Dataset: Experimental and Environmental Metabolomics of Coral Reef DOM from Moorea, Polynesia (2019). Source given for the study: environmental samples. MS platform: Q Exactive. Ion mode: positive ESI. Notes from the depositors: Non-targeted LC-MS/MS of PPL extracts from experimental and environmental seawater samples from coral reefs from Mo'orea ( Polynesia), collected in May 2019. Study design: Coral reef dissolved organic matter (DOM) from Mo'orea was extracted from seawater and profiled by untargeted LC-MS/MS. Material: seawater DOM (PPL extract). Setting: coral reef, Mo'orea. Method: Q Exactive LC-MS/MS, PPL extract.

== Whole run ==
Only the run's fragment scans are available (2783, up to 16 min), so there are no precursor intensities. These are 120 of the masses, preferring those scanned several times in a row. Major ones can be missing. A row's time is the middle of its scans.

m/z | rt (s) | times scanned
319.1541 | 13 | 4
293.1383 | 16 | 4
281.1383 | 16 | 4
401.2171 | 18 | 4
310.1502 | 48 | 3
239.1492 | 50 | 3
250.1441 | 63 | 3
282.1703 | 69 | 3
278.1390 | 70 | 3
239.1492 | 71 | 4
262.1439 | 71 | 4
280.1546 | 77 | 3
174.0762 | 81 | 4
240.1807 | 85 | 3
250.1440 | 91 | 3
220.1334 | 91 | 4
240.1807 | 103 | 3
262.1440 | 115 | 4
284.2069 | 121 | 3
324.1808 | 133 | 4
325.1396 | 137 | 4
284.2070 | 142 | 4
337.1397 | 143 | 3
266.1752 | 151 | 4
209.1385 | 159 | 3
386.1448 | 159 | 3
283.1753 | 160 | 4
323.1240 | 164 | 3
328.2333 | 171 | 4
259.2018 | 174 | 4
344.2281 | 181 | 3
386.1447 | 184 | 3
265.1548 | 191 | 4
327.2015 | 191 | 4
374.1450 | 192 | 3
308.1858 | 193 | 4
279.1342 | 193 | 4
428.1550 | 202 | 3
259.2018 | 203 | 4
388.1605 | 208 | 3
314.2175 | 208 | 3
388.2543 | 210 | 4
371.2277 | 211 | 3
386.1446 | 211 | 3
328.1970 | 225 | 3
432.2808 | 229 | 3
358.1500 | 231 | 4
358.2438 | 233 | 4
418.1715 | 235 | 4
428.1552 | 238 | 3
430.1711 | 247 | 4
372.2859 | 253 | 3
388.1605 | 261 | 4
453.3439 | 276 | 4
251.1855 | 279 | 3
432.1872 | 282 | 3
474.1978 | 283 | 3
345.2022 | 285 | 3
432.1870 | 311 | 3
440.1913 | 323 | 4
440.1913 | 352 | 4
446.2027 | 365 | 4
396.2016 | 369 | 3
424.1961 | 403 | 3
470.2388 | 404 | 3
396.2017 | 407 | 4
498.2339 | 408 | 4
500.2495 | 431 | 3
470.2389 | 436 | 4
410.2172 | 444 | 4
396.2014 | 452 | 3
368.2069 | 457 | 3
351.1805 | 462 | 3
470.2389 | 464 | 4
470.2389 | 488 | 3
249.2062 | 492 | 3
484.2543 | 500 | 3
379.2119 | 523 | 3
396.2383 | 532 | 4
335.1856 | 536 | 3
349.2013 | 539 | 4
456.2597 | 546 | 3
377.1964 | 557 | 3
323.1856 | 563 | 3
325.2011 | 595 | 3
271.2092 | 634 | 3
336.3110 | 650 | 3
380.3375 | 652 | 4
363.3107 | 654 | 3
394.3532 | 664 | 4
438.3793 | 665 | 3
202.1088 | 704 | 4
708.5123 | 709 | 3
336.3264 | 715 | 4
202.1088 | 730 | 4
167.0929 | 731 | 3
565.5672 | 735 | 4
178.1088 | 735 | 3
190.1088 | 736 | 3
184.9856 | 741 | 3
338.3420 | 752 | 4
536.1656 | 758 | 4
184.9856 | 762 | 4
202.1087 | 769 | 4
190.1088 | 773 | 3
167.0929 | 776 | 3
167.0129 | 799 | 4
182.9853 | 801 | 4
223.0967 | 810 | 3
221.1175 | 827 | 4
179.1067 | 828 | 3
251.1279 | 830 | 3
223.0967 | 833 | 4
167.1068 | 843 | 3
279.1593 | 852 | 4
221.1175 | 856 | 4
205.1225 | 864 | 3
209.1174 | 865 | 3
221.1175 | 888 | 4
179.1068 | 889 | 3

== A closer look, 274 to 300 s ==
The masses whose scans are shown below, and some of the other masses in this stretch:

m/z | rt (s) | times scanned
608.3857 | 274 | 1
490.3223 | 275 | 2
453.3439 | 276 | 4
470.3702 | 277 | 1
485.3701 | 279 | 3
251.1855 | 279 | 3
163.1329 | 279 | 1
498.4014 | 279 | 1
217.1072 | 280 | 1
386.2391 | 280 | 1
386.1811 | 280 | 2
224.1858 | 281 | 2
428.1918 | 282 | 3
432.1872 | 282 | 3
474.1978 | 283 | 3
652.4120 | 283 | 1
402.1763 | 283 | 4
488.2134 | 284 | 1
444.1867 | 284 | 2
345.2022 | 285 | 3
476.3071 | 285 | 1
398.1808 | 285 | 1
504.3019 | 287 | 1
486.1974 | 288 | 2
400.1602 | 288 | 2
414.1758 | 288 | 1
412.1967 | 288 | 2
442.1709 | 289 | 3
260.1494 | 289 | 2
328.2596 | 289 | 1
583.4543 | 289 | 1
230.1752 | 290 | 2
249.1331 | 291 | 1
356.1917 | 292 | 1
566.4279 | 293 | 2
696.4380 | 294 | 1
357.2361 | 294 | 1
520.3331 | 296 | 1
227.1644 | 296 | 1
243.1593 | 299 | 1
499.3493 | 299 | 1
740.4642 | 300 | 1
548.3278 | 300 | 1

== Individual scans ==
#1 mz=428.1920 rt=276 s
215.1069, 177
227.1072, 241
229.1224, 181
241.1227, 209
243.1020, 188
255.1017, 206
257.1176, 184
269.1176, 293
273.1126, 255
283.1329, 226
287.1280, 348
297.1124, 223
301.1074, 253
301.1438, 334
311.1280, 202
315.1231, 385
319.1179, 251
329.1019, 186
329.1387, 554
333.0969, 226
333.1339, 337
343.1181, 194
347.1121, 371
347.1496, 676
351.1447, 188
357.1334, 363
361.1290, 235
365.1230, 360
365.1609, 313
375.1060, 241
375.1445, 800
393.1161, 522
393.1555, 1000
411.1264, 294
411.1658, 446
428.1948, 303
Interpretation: Ion C20H30NO9+, likely [M+NH4]+ of C20H26O9; structure open.
Fragment ions:
  428.1948 = C20H30NO9+ precursor
  411.1658 = C20H27O9+ loss of NH3
  393.1555 = C20H25O8+ loss of H2O + NH3
  375.1445 = C20H23O7+ loss of 2 H2O + NH3
  365.1609 = C19H25O7+ loss of CH5NO2
  365.1230 = C18H21O8+
  361.1290 = C19H21O7+
  357.1334 = C20H21O6+
  351.1447 = C18H23O7+ loss of C2H7NO2
  347.1496 = C19H23O6+
  347.1121 = C18H19O7+
  343.1181 = C19H19O6+
  333.1339 = C18H21O6+
  333.0969 = C17H17O7+
  329.1387 = C19H21O5+
  329.1019 = C18H17O6+
  319.1179 = C17H19O6+
  315.1231 = C18H19O5+
  311.1280 = C19H19O4+
  301.1438 = C18H21O4+
  301.1074 = C17H17O5+
  297.1124 = C18H17O4+
  287.1280 = C17H19O4+
  283.1329 = C18H19O3+
  269.1176 = C17H17O3+
  229.1224 = C15H17O2+
  227.1072 = C15H15O2+
  215.1069 = C14H15O2+

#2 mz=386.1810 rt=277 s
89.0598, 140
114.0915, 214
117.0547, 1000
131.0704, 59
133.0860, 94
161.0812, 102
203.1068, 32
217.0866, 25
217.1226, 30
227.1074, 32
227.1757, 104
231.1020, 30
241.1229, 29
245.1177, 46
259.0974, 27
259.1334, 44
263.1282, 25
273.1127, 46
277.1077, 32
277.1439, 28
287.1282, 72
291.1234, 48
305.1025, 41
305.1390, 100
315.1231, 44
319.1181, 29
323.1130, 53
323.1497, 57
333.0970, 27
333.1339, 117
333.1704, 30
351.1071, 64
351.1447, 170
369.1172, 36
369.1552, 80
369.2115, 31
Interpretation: Composition C18H28NO8+; not identified further.
Fragment ions:
  369.1552 = C18H25O8+ loss of NH3
  351.1447 = C18H23O7+ loss of H2O + NH3
  333.1339 = C18H21O6+ loss of 2 H2O + NH3
  323.1497 = C17H23O6+ loss of CH5NO2
  323.1130 = C16H19O7+
  315.1231 = C18H19O5+
  305.1390 = C17H21O5+
  305.1025 = C16H17O6+
  291.1234 = C16H19O5+
  287.1282 = C17H19O4+
  273.1127 = C16H17O4+
  259.1334 = C16H19O3+
  245.1177 = C15H17O3+
  161.0812 = C7H13O4+
  133.0860 = C6H13O3+
  131.0704 = C6H11O3+
  117.0547 = C5H9O3+
  89.0598 = C4H9O2+

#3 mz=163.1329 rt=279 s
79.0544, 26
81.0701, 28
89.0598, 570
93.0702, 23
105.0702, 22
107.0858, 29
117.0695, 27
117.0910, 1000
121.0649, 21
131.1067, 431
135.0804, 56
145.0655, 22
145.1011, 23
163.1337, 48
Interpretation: Ion C8H19O3+, likely [M+H]+ of C8H18O3; structure open.
Ranked candidates for C8H18O3 [M+H]+:
  Diethylene glycol diethyl ether, CCOCCOCCOCC, p=0.31
  2,2-diethoxy-1-methoxypropane, CCOC(C)(COC)OCC, p=0.12
  1,1,2-triethoxyethane, CCOCC(OCC)OCC, p=0.05
  1,1-diethoxy-3-methoxypropane, CCOC(CCOC)OCC, p=0.03
  1,1-diethoxy-2-methoxypropane, CCOC(OCC)C(C)OC, p=0.03
  not listed, p=0.46
Fragment ions:
  163.1337 = C8H19O3+ precursor
  131.1067 = C7H15O2+ loss of CH4O
  117.0910 = C6H13O2+ loss of C2H6O
  89.0598 = C4H9O2+ loss of C4H10O

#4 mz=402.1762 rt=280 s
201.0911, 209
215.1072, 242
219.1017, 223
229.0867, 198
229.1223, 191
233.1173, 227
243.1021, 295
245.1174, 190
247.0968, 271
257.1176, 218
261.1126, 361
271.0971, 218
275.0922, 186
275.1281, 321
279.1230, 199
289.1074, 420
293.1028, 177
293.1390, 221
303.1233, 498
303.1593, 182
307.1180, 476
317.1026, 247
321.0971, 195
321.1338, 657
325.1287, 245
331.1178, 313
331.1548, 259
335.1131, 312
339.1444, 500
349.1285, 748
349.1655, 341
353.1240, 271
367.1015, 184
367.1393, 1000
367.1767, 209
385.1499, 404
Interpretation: Ion C18H28NO9+, likely [M+NH4]+ of C18H24O9; structure open.
Fragment ions:
  385.1499 = C18H25O9+ loss of NH3
  367.1393 = C18H23O8+ loss of H2O + NH3
  353.1240 = C17H21O8+
  349.1285 = C18H21O7+ loss of 2 H2O + NH3
  339.1444 = C17H23O7+ loss of CH5NO2
  335.1131 = C17H19O7+
  331.1178 = C18H19O6+
  325.1287 = C16H21O7+ loss of C2H7NO2
  321.1338 = C17H21O6+
  321.0971 = C16H17O7+
  317.1026 = C17H17O6+
  307.1180 = C16H19O6+
  303.1233 = C17H19O5+
  293.1390 = C16H21O5+
  293.1028 = C15H17O6+
  289.1074 = C16H17O5+
  279.1230 = C15H19O5+
  275.1281 = C16H19O4+
  275.0922 = C15H15O5+
  271.0971 = C16H15O4+
  261.1126 = C15H17O4+
  257.1176 = C16H17O3+
  245.1174 = C15H17O3+
  243.1021 = C15H15O3+
  233.1173 = C14H17O3+
  229.1223 = C15H17O2+
  219.1017 = C13H15O3+
  215.1072 = C14H15O2+
  201.0911 = C13H13O2+

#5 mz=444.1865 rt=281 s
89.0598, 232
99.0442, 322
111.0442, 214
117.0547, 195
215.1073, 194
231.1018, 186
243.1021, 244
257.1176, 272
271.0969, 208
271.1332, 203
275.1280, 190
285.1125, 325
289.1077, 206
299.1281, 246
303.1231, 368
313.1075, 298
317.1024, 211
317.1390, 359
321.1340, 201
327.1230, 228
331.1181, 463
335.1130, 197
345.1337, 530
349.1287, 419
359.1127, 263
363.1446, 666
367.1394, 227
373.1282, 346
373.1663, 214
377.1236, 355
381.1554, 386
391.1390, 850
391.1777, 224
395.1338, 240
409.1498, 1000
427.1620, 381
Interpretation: Ion C20H30NO10+, likely [M+NH4]+ of C20H26O10; structure open.
Fragment ions:
  409.1498 = C20H25O9+ loss of H2O + NH3
  395.1338 = C19H23O9+
  391.1390 = C20H23O8+ loss of 2 H2O + NH3
  381.1554 = C19H25O8+ loss of CH5NO2
  377.1236 = C19H21O8+
  373.1282 = C20H21O7+
  367.1394 = C18H23O8+ loss of C2H7NO2
  363.1446 = C19H23O7+
  359.1127 = C19H19O7+
  349.1287 = C18H21O7+
  345.1337 = C19H21O6+
  335.1130 = C17H19O7+
  331.1181 = C18H19O6+
  327.1230 = C19H19O5+
  321.1340 = C17H21O6+
  317.1390 = C18H21O5+
  317.1024 = C17H17O6+
  313.1075 = C18H17O5+
  303.1231 = C17H19O5+
  299.1281 = C18H19O4+
  285.1125 = C17H17O4+
  275.1280 = C16H19O4+
  271.1332 = C17H19O3+
  243.1021 = C15H15O3+
  231.1018 = C14H15O3+
  215.1073 = C14H15O2+
  117.0547 = C5H9O3+
  111.0442 = C6H7O2+
  99.0442 = C5H7O2+
  89.0598 = C4H9O2+

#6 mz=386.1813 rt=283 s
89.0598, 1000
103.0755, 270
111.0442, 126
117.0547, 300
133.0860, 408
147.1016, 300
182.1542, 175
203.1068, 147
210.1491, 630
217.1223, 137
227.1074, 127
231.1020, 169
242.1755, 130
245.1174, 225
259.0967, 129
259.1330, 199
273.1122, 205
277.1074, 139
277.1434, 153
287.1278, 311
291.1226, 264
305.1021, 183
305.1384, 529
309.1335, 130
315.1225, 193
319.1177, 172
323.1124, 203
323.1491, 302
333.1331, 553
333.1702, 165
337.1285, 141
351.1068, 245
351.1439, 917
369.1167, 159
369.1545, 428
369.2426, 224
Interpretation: Composition C18H28NO8+; not identified further.
Fragment ions:
  369.1545 = C18H25O8+ loss of NH3
  351.1439 = C18H23O7+ loss of H2O + NH3
  337.1285 = C17H21O7+
  333.1331 = C18H21O6+ loss of 2 H2O + NH3
  323.1491 = C17H23O6+ loss of CH5NO2
  323.1124 = C16H19O7+
  319.1177 = C17H19O6+
  315.1225 = C18H19O5+
  309.1335 = C16H21O6+ loss of C2H7NO2
  305.1384 = C17H21O5+
  305.1021 = C16H17O6+
  291.1226 = C16H19O5+
  287.1278 = C17H19O4+
  277.1434 = C16H21O4+
  277.1074 = C15H17O5+
  273.1122 = C16H17O4+
  259.1330 = C16H19O3+
  259.0967 = C15H15O4+
  245.1174 = C15H17O3+
  242.1755 = C13H24NO3+
  227.1074 = C15H15O2+
  217.1223 = C14H17O2+
  210.1491 = C12H20NO2+
  203.1068 = C13H15O2+
  182.1542 = C11H20NO+
  147.1016 = C7H15O3+
  133.0860 = C6H13O3+
  117.0547 = C5H9O3+
  111.0442 = C6H7O2+
  103.0755 = C5H11O2+
  89.0598 = C4H9O2+

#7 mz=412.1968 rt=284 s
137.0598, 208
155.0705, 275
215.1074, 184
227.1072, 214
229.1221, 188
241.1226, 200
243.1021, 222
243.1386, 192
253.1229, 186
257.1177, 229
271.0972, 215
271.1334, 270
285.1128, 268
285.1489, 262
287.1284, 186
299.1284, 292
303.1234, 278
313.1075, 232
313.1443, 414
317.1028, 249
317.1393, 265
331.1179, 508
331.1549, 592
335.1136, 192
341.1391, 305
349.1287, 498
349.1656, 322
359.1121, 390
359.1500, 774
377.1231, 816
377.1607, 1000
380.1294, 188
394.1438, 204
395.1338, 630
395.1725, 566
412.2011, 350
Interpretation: Ion C20H30NO8+, likely [M+NH4]+ of C20H26O8; structure open.
Fragment ions:
  412.2011 = C20H30NO8+ precursor
  377.1607 = C20H25O7+ loss of H2O + NH3
  359.1500 = C20H23O6+ loss of 2 H2O + NH3
  349.1656 = C19H25O6+ loss of CH5NO2
  349.1287 = C18H21O7+
  341.1391 = C20H21O5+
  335.1136 = C17H19O7+
  331.1549 = C19H23O5+
  331.1179 = C18H19O6+
  317.1393 = C18H21O5+
  317.1028 = C17H17O6+
  313.1443 = C19H21O4+
  313.1075 = C18H17O5+
  303.1234 = C17H19O5+
  299.1284 = C18H19O4+
  287.1284 = C17H19O4+
  285.1489 = C18H21O3+
  285.1128 = C17H17O4+
  271.1334 = C17H19O3+
  253.1229 = C17H17O2+
  243.1386 = C16H19O2+
  229.1221 = C15H17O2+
  215.1074 = C14H15O2+
  155.0705 = C8H11O3+
  137.0598 = C8H9O2+

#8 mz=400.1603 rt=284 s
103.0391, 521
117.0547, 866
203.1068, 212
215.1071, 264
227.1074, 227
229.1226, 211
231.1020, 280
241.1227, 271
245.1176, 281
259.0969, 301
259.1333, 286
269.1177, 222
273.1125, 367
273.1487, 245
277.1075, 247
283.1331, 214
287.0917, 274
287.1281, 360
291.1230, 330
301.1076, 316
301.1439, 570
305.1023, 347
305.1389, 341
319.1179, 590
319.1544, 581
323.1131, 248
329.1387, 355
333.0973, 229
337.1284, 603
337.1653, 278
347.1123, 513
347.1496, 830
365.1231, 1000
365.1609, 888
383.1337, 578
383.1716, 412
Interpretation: Ion C18H26NO9+, likely [M+NH4]+ of C18H22O9; structure open.
Fragment ions:
  383.1337 = C18H23O9+ loss of NH3
  365.1231 = C18H21O8+ loss of H2O + NH3
  347.1123 = C18H19O7+ loss of 2 H2O + NH3
  337.1284 = C17H21O7+ loss of CH5NO2
  333.0973 = C17H17O7+
  323.1131 = C16H19O7+ loss of C2H7NO2
  319.1179 = C17H19O6+
  305.1389 = C17H21O5+ loss of CH5NO4
  305.1023 = C16H17O6+
  301.1076 = C17H17O5+
  291.1230 = C16H19O5+
  287.1281 = C17H19O4+
  287.0917 = C16H15O5+
  277.1075 = C15H17O5+
  273.1487 = C17H21O3+
  273.1125 = C16H17O4+
  269.1177 = C17H17O3+
  259.1333 = C16H19O3+
  259.0969 = C15H15O4+
  245.1176 = C15H17O3+
  241.1227 = C16H17O2+
  231.1020 = C14H15O3+
  229.1226 = C15H17O2+
  227.1074 = C15H15O2+
  215.1071 = C14H15O2+
  203.1068 = C13H15O2+
  117.0547 = C5H9O3+
  103.0391 = C4H7O3+

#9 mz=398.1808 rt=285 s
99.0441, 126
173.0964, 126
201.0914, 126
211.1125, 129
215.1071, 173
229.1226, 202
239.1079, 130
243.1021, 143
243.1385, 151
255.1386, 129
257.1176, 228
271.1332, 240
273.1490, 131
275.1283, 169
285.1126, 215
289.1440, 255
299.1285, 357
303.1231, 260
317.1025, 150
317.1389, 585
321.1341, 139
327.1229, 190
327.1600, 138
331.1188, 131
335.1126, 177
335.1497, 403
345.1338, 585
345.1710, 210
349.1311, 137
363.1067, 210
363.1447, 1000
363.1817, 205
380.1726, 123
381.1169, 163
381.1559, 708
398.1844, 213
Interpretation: Composition C19H28NO8+; not identified further.
Fragment ions:
  398.1844 = C19H28NO8+ precursor
  381.1559 = C19H25O8+ loss of NH3
  363.1447 = C19H23O7+ loss of H2O + NH3
  345.1338 = C19H21O6+ loss of 2 H2O + NH3
  335.1497 = C18H23O6+ loss of CH5NO2
  335.1126 = C17H19O7+
  331.1188 = C18H19O6+
  327.1229 = C19H19O5+
  321.1341 = C17H21O6+ loss of C2H7NO2
  317.1389 = C18H21O5+
  317.1025 = C17H17O6+
  303.1231 = C17H19O5+
  299.1285 = C18H19O4+
  289.1440 = C17H21O4+
  285.1126 = C17H17O4+
  275.1283 = C16H19O4+
  273.1490 = C17H21O3+
  271.1332 = C17H19O3+
  257.1176 = C16H17O3+
  255.1386 = C17H19O2+
  243.1385 = C16H19O2+
  239.1079 = C16H15O2+
  229.1226 = C15H17O2+
  215.1071 = C14H15O2+
  211.1125 = C15H15O+
  201.0914 = C13H13O2+
  173.0964 = C12H13O+
  99.0441 = C5H7O2+

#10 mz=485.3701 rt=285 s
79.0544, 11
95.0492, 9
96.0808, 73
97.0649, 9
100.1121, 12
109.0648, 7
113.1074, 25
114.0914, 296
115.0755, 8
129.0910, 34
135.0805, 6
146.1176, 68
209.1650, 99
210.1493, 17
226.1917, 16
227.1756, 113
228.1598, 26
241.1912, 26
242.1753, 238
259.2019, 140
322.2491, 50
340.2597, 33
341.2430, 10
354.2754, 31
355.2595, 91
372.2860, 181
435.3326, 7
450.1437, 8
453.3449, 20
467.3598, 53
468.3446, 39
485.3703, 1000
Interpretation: Ion C25H49N4O5+, likely [M+H]+ of C25H48N4O5; structure open. Class: Carboxylic acids and derivatives.
Ranked candidates for C25H48N4O5 [M+H]+:
  COC(=O)CCCCCNC(=O)CCCCCNC(=O)CCCCCNC(=O)CCCCCN (in silico), p=0.21
  not listed, p=0.79
Fragment ions:
  485.3703 = C25H49N4O5+ precursor
  468.3446 = C25H46N3O5+ loss of NH3
  467.3598 = C25H47N4O4+ loss of H2O
  453.3449 = C24H45N4O4+ loss of CH4O
  372.2860 = C19H38N3O4+
  355.2595 = C19H35N2O4+
  354.2754 = C19H36N3O3+
  340.2597 = C18H34N3O3+
  322.2491 = C18H32N3O2+
  259.2019 = C13H27N2O3+
  242.1753 = C13H24NO3+
  241.1912 = C13H25N2O2+
  228.1598 = C12H22NO3+
  227.1756 = C12H23N2O2+
  226.1917 = C12H24N3O+
  210.1493 = C12H20NO2+
  209.1650 = C12H21N2O+
  146.1176 = C7H16NO2+
  129.0910 = C7H13O2+
  114.0914 = C6H12NO+
  113.1074 = C6H13N2+
  100.1121 = C6H14N+
  96.0808 = C6H10N+

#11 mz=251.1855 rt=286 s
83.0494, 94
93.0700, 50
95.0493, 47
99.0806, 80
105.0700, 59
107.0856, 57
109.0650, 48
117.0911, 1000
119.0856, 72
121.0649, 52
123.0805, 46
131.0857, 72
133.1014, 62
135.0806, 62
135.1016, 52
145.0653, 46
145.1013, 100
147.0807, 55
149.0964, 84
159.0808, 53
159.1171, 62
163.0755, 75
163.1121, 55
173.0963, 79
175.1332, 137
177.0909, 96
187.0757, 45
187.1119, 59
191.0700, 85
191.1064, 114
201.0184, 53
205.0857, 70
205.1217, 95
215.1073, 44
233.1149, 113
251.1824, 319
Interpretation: Ion C12H27O5+, likely [M+H]+ of C12H26O5; structure open. Class: Organooxygen compounds.
Fragment ions:
  175.1332 = C9H19O3+ loss of C3H8O2
  163.1121 = C11H15O+
  149.0964 = C10H13O+
  135.1016 = C6H15O3+
  135.0806 = C9H11O+
  133.1014 = C10H13+
  131.0857 = C10H11+
  123.0805 = C8H11O+
  121.0649 = C8H9O+
  119.0856 = C9H11+
  117.0911 = C6H13O2+
  109.0650 = C7H9O+
  107.0856 = C8H11+
  105.0700 = C8H9+
  99.0806 = C6H11O+
  95.0493 = C6H7O+
  93.0700 = C7H9+
  83.0494 = C5H7O+

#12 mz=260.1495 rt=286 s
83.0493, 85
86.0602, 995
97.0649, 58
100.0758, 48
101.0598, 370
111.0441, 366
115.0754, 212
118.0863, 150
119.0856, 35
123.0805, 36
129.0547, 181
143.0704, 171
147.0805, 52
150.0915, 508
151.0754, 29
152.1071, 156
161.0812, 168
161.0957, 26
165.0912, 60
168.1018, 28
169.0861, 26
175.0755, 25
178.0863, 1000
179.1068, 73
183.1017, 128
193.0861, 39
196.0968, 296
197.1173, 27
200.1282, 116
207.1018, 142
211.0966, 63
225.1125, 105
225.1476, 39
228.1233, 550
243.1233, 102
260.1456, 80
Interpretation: Composition C12H22NO5+; not identified further.
Fragment ions:
  243.1233 = C12H19O5+ loss of NH3
  228.1233 = C11H18NO4+ loss of CH4O
  225.1125 = C12H17O4+ loss of H2O + NH3
  211.0966 = C11H15O4+
  207.1018 = C12H15O3+ loss of 2 H2O + NH3
  200.1282 = C10H18NO3+ loss of C2H4O2
  196.0968 = C10H14NO3+
  183.1017 = C10H15O3+ loss of C2H7NO2
  179.1068 = C11H15O2+
  178.0863 = C10H12NO2+
  165.0912 = C10H13O2+
  161.0812 = C7H13O4+ loss of C5H9NO
  152.1071 = C9H14NO+
  150.0915 = C9H12NO+
  147.0805 = C10H11O+
  143.0704 = C7H11O3+
  129.0547 = C6H9O3+
  118.0863 = C5H12NO2+
  115.0754 = C6H11O2+
  111.0441 = C6H7O2+
  101.0598 = C5H9O2+
  100.0758 = C5H10NO+
  97.0649 = C6H9O+
  86.0602 = C4H8NO+
  83.0493 = C5H7O+

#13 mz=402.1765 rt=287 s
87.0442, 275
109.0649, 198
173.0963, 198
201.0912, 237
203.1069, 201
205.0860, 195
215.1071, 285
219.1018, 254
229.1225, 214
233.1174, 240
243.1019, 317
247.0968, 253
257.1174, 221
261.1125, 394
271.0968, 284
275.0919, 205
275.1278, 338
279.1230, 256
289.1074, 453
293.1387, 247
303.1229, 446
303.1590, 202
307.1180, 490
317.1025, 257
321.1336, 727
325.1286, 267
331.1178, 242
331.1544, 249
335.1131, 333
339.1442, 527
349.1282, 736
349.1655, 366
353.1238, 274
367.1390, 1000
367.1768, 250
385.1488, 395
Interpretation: Ion C18H28NO9+, likely [M+NH4]+ of C18H24O9; structure open.
Fragment ions:
  385.1488 = C18H25O9+ loss of NH3
  367.1390 = C18H23O8+ loss of H2O + NH3
  353.1238 = C17H21O8+
  349.1282 = C18H21O7+ loss of 2 H2O + NH3
  339.1442 = C17H23O7+ loss of CH5NO2
  335.1131 = C17H19O7+
  331.1178 = C18H19O6+
  325.1286 = C16H21O7+ loss of C2H7NO2
  321.1336 = C17H21O6+
  317.1025 = C17H17O6+
  307.1180 = C16H19O6+
  303.1229 = C17H19O5+
  293.1387 = C16H21O5+
  289.1074 = C16H17O5+
  279.1230 = C15H19O5+
  275.1278 = C16H19O4+
  275.0919 = C15H15O5+
  271.0968 = C16H15O4+
  261.1125 = C15H17O4+
  257.1174 = C16H17O3+
  243.1019 = C15H15O3+
  233.1174 = C14H17O3+
  229.1225 = C15H17O2+
  219.1018 = C13H15O3+
  215.1071 = C14H15O2+
  205.0860 = C12H13O3+
  203.1069 = C13H15O2+
  201.0912 = C13H13O2+
  173.0963 = C12H13O+
  109.0649 = C7H9O+
  87.0442 = C4H7O2+

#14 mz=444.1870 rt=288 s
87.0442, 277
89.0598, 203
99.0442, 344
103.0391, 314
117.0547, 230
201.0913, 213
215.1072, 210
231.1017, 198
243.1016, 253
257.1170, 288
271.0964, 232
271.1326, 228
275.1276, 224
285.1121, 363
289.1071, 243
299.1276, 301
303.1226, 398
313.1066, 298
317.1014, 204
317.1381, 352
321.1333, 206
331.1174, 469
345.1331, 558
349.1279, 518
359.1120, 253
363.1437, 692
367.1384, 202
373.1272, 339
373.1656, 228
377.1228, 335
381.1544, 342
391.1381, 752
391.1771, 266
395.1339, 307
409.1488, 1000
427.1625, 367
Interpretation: Ion C20H30NO10+, likely [M+NH4]+ of C20H26O10; structure open.
Fragment ions:
  409.1488 = C20H25O9+ loss of H2O + NH3
  395.1339 = C19H23O9+
  391.1381 = C20H23O8+ loss of 2 H2O + NH3
  381.1544 = C19H25O8+ loss of CH5NO2
  377.1228 = C19H21O8+
  367.1384 = C18H23O8+ loss of C2H7NO2
  363.1437 = C19H23O7+
  359.1120 = C19H19O7+
  349.1279 = C18H21O7+
  345.1331 = C19H21O6+
  331.1174 = C18H19O6+
  321.1333 = C17H21O6+
  317.1381 = C18H21O5+
  313.1066 = C18H17O5+
  303.1226 = C17H19O5+
  299.1276 = C18H19O4+
  285.1121 = C17H17O4+
  275.1276 = C16H19O4+
  271.1326 = C17H19O3+
  243.1016 = C15H15O3+
  231.1017 = C14H15O3+
  215.1072 = C14H15O2+
  201.0913 = C13H13O2+
  117.0547 = C5H9O3+
  103.0391 = C4H7O3+
  99.0442 = C5H7O2+
  89.0598 = C4H9O2+
  87.0442 = C4H7O2+

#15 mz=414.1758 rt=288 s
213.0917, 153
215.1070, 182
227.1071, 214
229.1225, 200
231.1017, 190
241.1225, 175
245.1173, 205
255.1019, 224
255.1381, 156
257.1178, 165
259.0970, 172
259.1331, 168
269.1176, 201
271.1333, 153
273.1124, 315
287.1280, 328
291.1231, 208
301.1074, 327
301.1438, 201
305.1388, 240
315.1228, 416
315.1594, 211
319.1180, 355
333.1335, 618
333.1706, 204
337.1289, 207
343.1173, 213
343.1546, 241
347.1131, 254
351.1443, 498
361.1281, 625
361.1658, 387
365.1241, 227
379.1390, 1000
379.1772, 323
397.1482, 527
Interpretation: Ion C19H28NO9+, likely [M+NH4]+ of C19H24O9; structure open.
Fragment ions:
  379.1390 = C19H23O8+ loss of H2O + NH3
  365.1241 = C18H21O8+
  361.1281 = C19H21O7+ loss of 2 H2O + NH3
  351.1443 = C18H23O7+ loss of CH5NO2
  347.1131 = C18H19O7+
  343.1173 = C19H19O6+
  337.1289 = C17H21O7+ loss of C2H7NO2
  333.1335 = C18H21O6+
  319.1180 = C17H19O6+
  315.1228 = C18H19O5+
  305.1388 = C17H21O5+
  301.1438 = C18H21O4+
  301.1074 = C17H17O5+
  291.1231 = C16H19O5+
  287.1280 = C17H19O4+
  273.1124 = C16H17O4+
  271.1333 = C17H19O3+
  269.1176 = C17H17O3+
  259.1331 = C16H19O3+
  257.1178 = C16H17O3+
  255.1381 = C17H19O2+
  255.1019 = C16H15O3+
  245.1173 = C15H17O3+
  241.1225 = C16H17O2+
  231.1017 = C14H15O3+
  229.1225 = C15H17O2+
  227.1071 = C15H15O2+
  215.1070 = C14H15O2+
  213.0917 = C14H13O2+

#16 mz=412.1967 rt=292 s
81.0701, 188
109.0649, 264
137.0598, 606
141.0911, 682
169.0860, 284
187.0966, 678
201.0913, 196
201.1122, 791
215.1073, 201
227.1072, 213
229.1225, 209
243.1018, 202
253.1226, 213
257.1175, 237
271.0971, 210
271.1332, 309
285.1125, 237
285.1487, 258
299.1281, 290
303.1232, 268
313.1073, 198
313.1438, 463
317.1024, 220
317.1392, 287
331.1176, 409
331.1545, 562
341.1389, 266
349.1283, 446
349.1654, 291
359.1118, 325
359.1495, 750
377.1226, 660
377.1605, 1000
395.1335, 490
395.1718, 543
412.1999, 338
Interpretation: Ion C20H30NO8+, likely [M+NH4]+ of C20H26O8; structure open.
Fragment ions:
  412.1999 = C20H30NO8+ precursor
  395.1718 = C20H27O8+ loss of NH3
  377.1605 = C20H25O7+ loss of H2O + NH3
  359.1495 = C20H23O6+ loss of 2 H2O + NH3
  349.1654 = C19H25O6+ loss of CH5NO2
  349.1283 = C18H21O7+
  341.1389 = C20H21O5+
  331.1545 = C19H23O5+
  331.1176 = C18H19O6+
  317.1392 = C18H21O5+
  317.1024 = C17H17O6+
  313.1438 = C19H21O4+
  313.1073 = C18H17O5+
  303.1232 = C17H19O5+
  299.1281 = C18H19O4+
  285.1487 = C18H21O3+
  285.1125 = C17H17O4+
  271.1332 = C17H19O3+
  253.1226 = C17H17O2+
  229.1225 = C15H17O2+
  215.1073 = C14H15O2+
  201.1122 = C10H17O4+
  201.0913 = C13H13O2+
  187.0966 = C9H15O4+
  169.0860 = C9H13O3+
  141.0911 = C8H13O2+
  137.0598 = C8H9O2+
  109.0649 = C7H9O+
  81.0701 = C6H9+

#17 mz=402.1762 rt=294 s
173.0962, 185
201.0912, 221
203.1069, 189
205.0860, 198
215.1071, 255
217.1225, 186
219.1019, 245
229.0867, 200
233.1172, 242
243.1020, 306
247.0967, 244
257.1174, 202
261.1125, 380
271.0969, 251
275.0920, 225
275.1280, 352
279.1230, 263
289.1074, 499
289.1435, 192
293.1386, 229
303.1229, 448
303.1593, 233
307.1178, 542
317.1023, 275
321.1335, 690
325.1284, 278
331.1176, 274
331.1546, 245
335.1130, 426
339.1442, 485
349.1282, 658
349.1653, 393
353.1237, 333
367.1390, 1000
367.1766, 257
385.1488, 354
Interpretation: Ion C18H28NO9+, likely [M+NH4]+ of C18H24O9; structure open.
Fragment ions:
  385.1488 = C18H25O9+ loss of NH3
  367.1390 = C18H23O8+ loss of H2O + NH3
  353.1237 = C17H21O8+
  349.1282 = C18H21O7+ loss of 2 H2O + NH3
  339.1442 = C17H23O7+ loss of CH5NO2
  335.1130 = C17H19O7+
  331.1176 = C18H19O6+
  325.1284 = C16H21O7+ loss of C2H7NO2
  321.1335 = C17H21O6+
  317.1023 = C17H17O6+
  307.1178 = C16H19O6+
  303.1229 = C17H19O5+
  293.1386 = C16H21O5+
  289.1435 = C17H21O4+
  289.1074 = C16H17O5+
  279.1230 = C15H19O5+
  275.1280 = C16H19O4+
  275.0920 = C15H15O5+
  271.0969 = C16H15O4+
  261.1125 = C15H17O4+
  257.1174 = C16H17O3+
  243.1020 = C15H15O3+
  233.1172 = C14H17O3+
  219.1019 = C13H15O3+
  217.1225 = C14H17O2+
  215.1071 = C14H15O2+
  205.0860 = C12H13O3+
  203.1069 = C13H15O2+
  201.0912 = C13H13O2+
  173.0962 = C12H13O+

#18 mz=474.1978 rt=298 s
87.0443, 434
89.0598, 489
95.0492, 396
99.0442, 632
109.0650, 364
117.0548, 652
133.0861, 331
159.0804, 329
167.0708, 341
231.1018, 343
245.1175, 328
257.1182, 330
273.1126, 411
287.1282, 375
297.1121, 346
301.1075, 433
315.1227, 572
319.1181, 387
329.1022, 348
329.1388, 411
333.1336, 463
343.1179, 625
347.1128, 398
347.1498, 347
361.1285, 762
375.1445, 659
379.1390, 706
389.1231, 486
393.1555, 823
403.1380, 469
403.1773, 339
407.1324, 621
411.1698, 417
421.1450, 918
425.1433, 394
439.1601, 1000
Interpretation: Ion C21H32NO11+, likely [M+NH4]+ of C21H28O11; structure open.
Fragment ions:
  439.1601 = C21H27O10+ loss of H2O + NH3
  393.1555 = C20H25O8+
  389.1231 = C20H21O8+
  379.1390 = C19H23O8+
  375.1445 = C20H23O7+
  361.1285 = C19H21O7+
  347.1498 = C19H23O6+
  347.1128 = C18H19O7+
  343.1179 = C19H19O6+
  333.1336 = C18H21O6+
  329.1388 = C19H21O5+
  329.1022 = C18H17O6+
  315.1227 = C18H19O5+
  297.1121 = C18H17O4+
  257.1182 = C16H17O3+
  245.1175 = C15H17O3+
  231.1018 = C14H15O3+
  167.0708 = C9H11O3+
  159.0804 = C11H11O+
  133.0861 = C6H13O3+
  117.0548 = C5H9O3+
  109.0650 = C7H9O+
  99.0442 = C5H7O2+
  95.0492 = C6H7O+
  89.0598 = C4H9O2+
  87.0443 = C4H7O2+

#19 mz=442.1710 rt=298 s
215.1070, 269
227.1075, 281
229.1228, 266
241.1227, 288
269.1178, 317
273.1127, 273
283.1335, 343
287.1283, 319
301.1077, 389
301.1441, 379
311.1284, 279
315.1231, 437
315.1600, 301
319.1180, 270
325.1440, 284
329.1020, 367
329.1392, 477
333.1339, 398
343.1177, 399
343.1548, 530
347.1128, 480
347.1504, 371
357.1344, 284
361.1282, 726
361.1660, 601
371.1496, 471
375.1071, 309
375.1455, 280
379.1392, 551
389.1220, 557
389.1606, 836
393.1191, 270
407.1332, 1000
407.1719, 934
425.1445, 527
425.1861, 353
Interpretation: Ion C20H28NO10+, likely [M+NH4]+ of C20H24O10; structure open.
Fragment ions:
  425.1445 = C20H25O10+ loss of NH3
  407.1332 = C20H23O9+ loss of H2O + NH3
  393.1191 = C19H21O9+
  379.1392 = C19H23O8+ loss of CH5NO2
  375.1071 = C19H19O8+
  361.1282 = C19H21O7+
  347.1504 = C19H23O6+ loss of CH5NO4
  347.1128 = C18H19O7+
  343.1177 = C19H19O6+
  333.1339 = C18H21O6+
  329.1392 = C19H21O5+
  329.1020 = C18H17O6+
  319.1180 = C17H19O6+
  315.1600 = C19H23O4+
  315.1231 = C18H19O5+
  311.1284 = C19H19O4+
  301.1441 = C18H21O4+
  301.1077 = C17H17O5+
  287.1283 = C17H19O4+
  283.1335 = C18H19O3+
  273.1127 = C16H17O4+
  269.1178 = C17H17O3+
  241.1227 = C16H17O2+
  229.1228 = C15H17O2+
  227.1075 = C15H15O2+
  215.1070 = C14H15O2+

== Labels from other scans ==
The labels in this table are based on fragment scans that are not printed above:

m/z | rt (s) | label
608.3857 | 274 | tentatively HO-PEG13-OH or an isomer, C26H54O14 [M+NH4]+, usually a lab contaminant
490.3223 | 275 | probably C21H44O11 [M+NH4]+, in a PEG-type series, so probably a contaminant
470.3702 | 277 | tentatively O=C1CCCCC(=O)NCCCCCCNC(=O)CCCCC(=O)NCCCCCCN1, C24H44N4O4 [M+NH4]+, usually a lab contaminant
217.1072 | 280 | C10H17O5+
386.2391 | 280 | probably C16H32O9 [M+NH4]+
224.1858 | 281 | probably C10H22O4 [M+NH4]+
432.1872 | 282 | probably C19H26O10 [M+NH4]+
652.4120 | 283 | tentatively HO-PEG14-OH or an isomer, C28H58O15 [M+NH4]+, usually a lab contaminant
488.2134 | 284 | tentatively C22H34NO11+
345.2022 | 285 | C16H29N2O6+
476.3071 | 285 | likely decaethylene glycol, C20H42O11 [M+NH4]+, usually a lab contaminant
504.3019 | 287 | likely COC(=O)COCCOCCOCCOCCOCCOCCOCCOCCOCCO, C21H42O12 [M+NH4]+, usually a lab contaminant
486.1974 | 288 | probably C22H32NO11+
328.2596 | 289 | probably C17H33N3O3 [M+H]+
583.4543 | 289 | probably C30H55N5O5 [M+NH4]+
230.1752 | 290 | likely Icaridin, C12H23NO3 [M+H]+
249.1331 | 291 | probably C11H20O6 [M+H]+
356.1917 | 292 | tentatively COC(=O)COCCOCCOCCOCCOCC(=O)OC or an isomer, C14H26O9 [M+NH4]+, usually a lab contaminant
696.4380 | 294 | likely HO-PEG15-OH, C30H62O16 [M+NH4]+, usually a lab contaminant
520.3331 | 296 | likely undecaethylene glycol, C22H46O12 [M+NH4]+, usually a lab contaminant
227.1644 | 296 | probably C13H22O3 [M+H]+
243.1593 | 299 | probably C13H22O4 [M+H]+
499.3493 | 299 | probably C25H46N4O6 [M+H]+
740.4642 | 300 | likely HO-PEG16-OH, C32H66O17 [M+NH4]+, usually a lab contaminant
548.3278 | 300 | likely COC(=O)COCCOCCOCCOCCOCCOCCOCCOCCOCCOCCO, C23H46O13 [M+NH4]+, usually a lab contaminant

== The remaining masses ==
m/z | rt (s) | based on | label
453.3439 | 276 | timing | probably [M+H]+ of the molecule that gives 470.3702 (tentatively O=C1CCCCC(=O)NCCCCCCNC(=O)CCCCC(=O)NCCCCCCN1), usually a lab contaminant
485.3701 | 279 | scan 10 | probably C25H48N4O5 [M+H]+
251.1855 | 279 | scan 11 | probably C12H26O5 [M+H]+
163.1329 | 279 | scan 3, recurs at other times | probably C8H18O3 [M+H]+ (perhaps background, or a peak's tail)
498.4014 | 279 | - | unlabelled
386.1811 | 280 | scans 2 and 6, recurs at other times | C18H28NO8+ (perhaps background, or a peak's tail)
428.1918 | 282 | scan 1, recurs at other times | probably C20H26O9 [M+NH4]+ (perhaps background, or a peak's tail)
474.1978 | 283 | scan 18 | probably C21H28O11 [M+NH4]+
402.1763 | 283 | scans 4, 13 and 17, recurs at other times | probably C18H24O9 [M+NH4]+ (perhaps background, or a peak's tail)
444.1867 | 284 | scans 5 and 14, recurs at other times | probably C20H26O10 [M+NH4]+ (perhaps background, or a peak's tail)
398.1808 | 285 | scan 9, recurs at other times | C19H28NO8+ (perhaps background, or a peak's tail)
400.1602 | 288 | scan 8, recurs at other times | probably C18H22O9 [M+NH4]+ (perhaps background, or a peak's tail)
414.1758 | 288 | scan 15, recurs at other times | probably C19H24O9 [M+NH4]+ (perhaps background, or a peak's tail)
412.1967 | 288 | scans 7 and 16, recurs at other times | probably C20H26O8 [M+NH4]+ (perhaps background, or a peak's tail)
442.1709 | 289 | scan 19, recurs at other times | probably C20H24O10 [M+NH4]+ (perhaps background, or a peak's tail)
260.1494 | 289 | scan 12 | C12H22NO5+
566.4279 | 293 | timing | probably [M+H]+ of the molecule that gives 583.4543 (C30H55N5O5)
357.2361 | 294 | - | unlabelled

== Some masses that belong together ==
- At 277 s, 2 masses probably come from one molecule, tentatively O=C1CCCCC(=O)NCCCCCCNC(=O)CCCCC(=O)NCCCCCCN1 (C24H44N4O4), usually a lab contaminant: 470.3702 [M+NH4]+ and 453.3439 [M+H]+.
- At 289 s, 2 masses probably come from one molecule, C30H55N5O5: 583.4543 [M+NH4]+ and 566.4279 [M+H]+.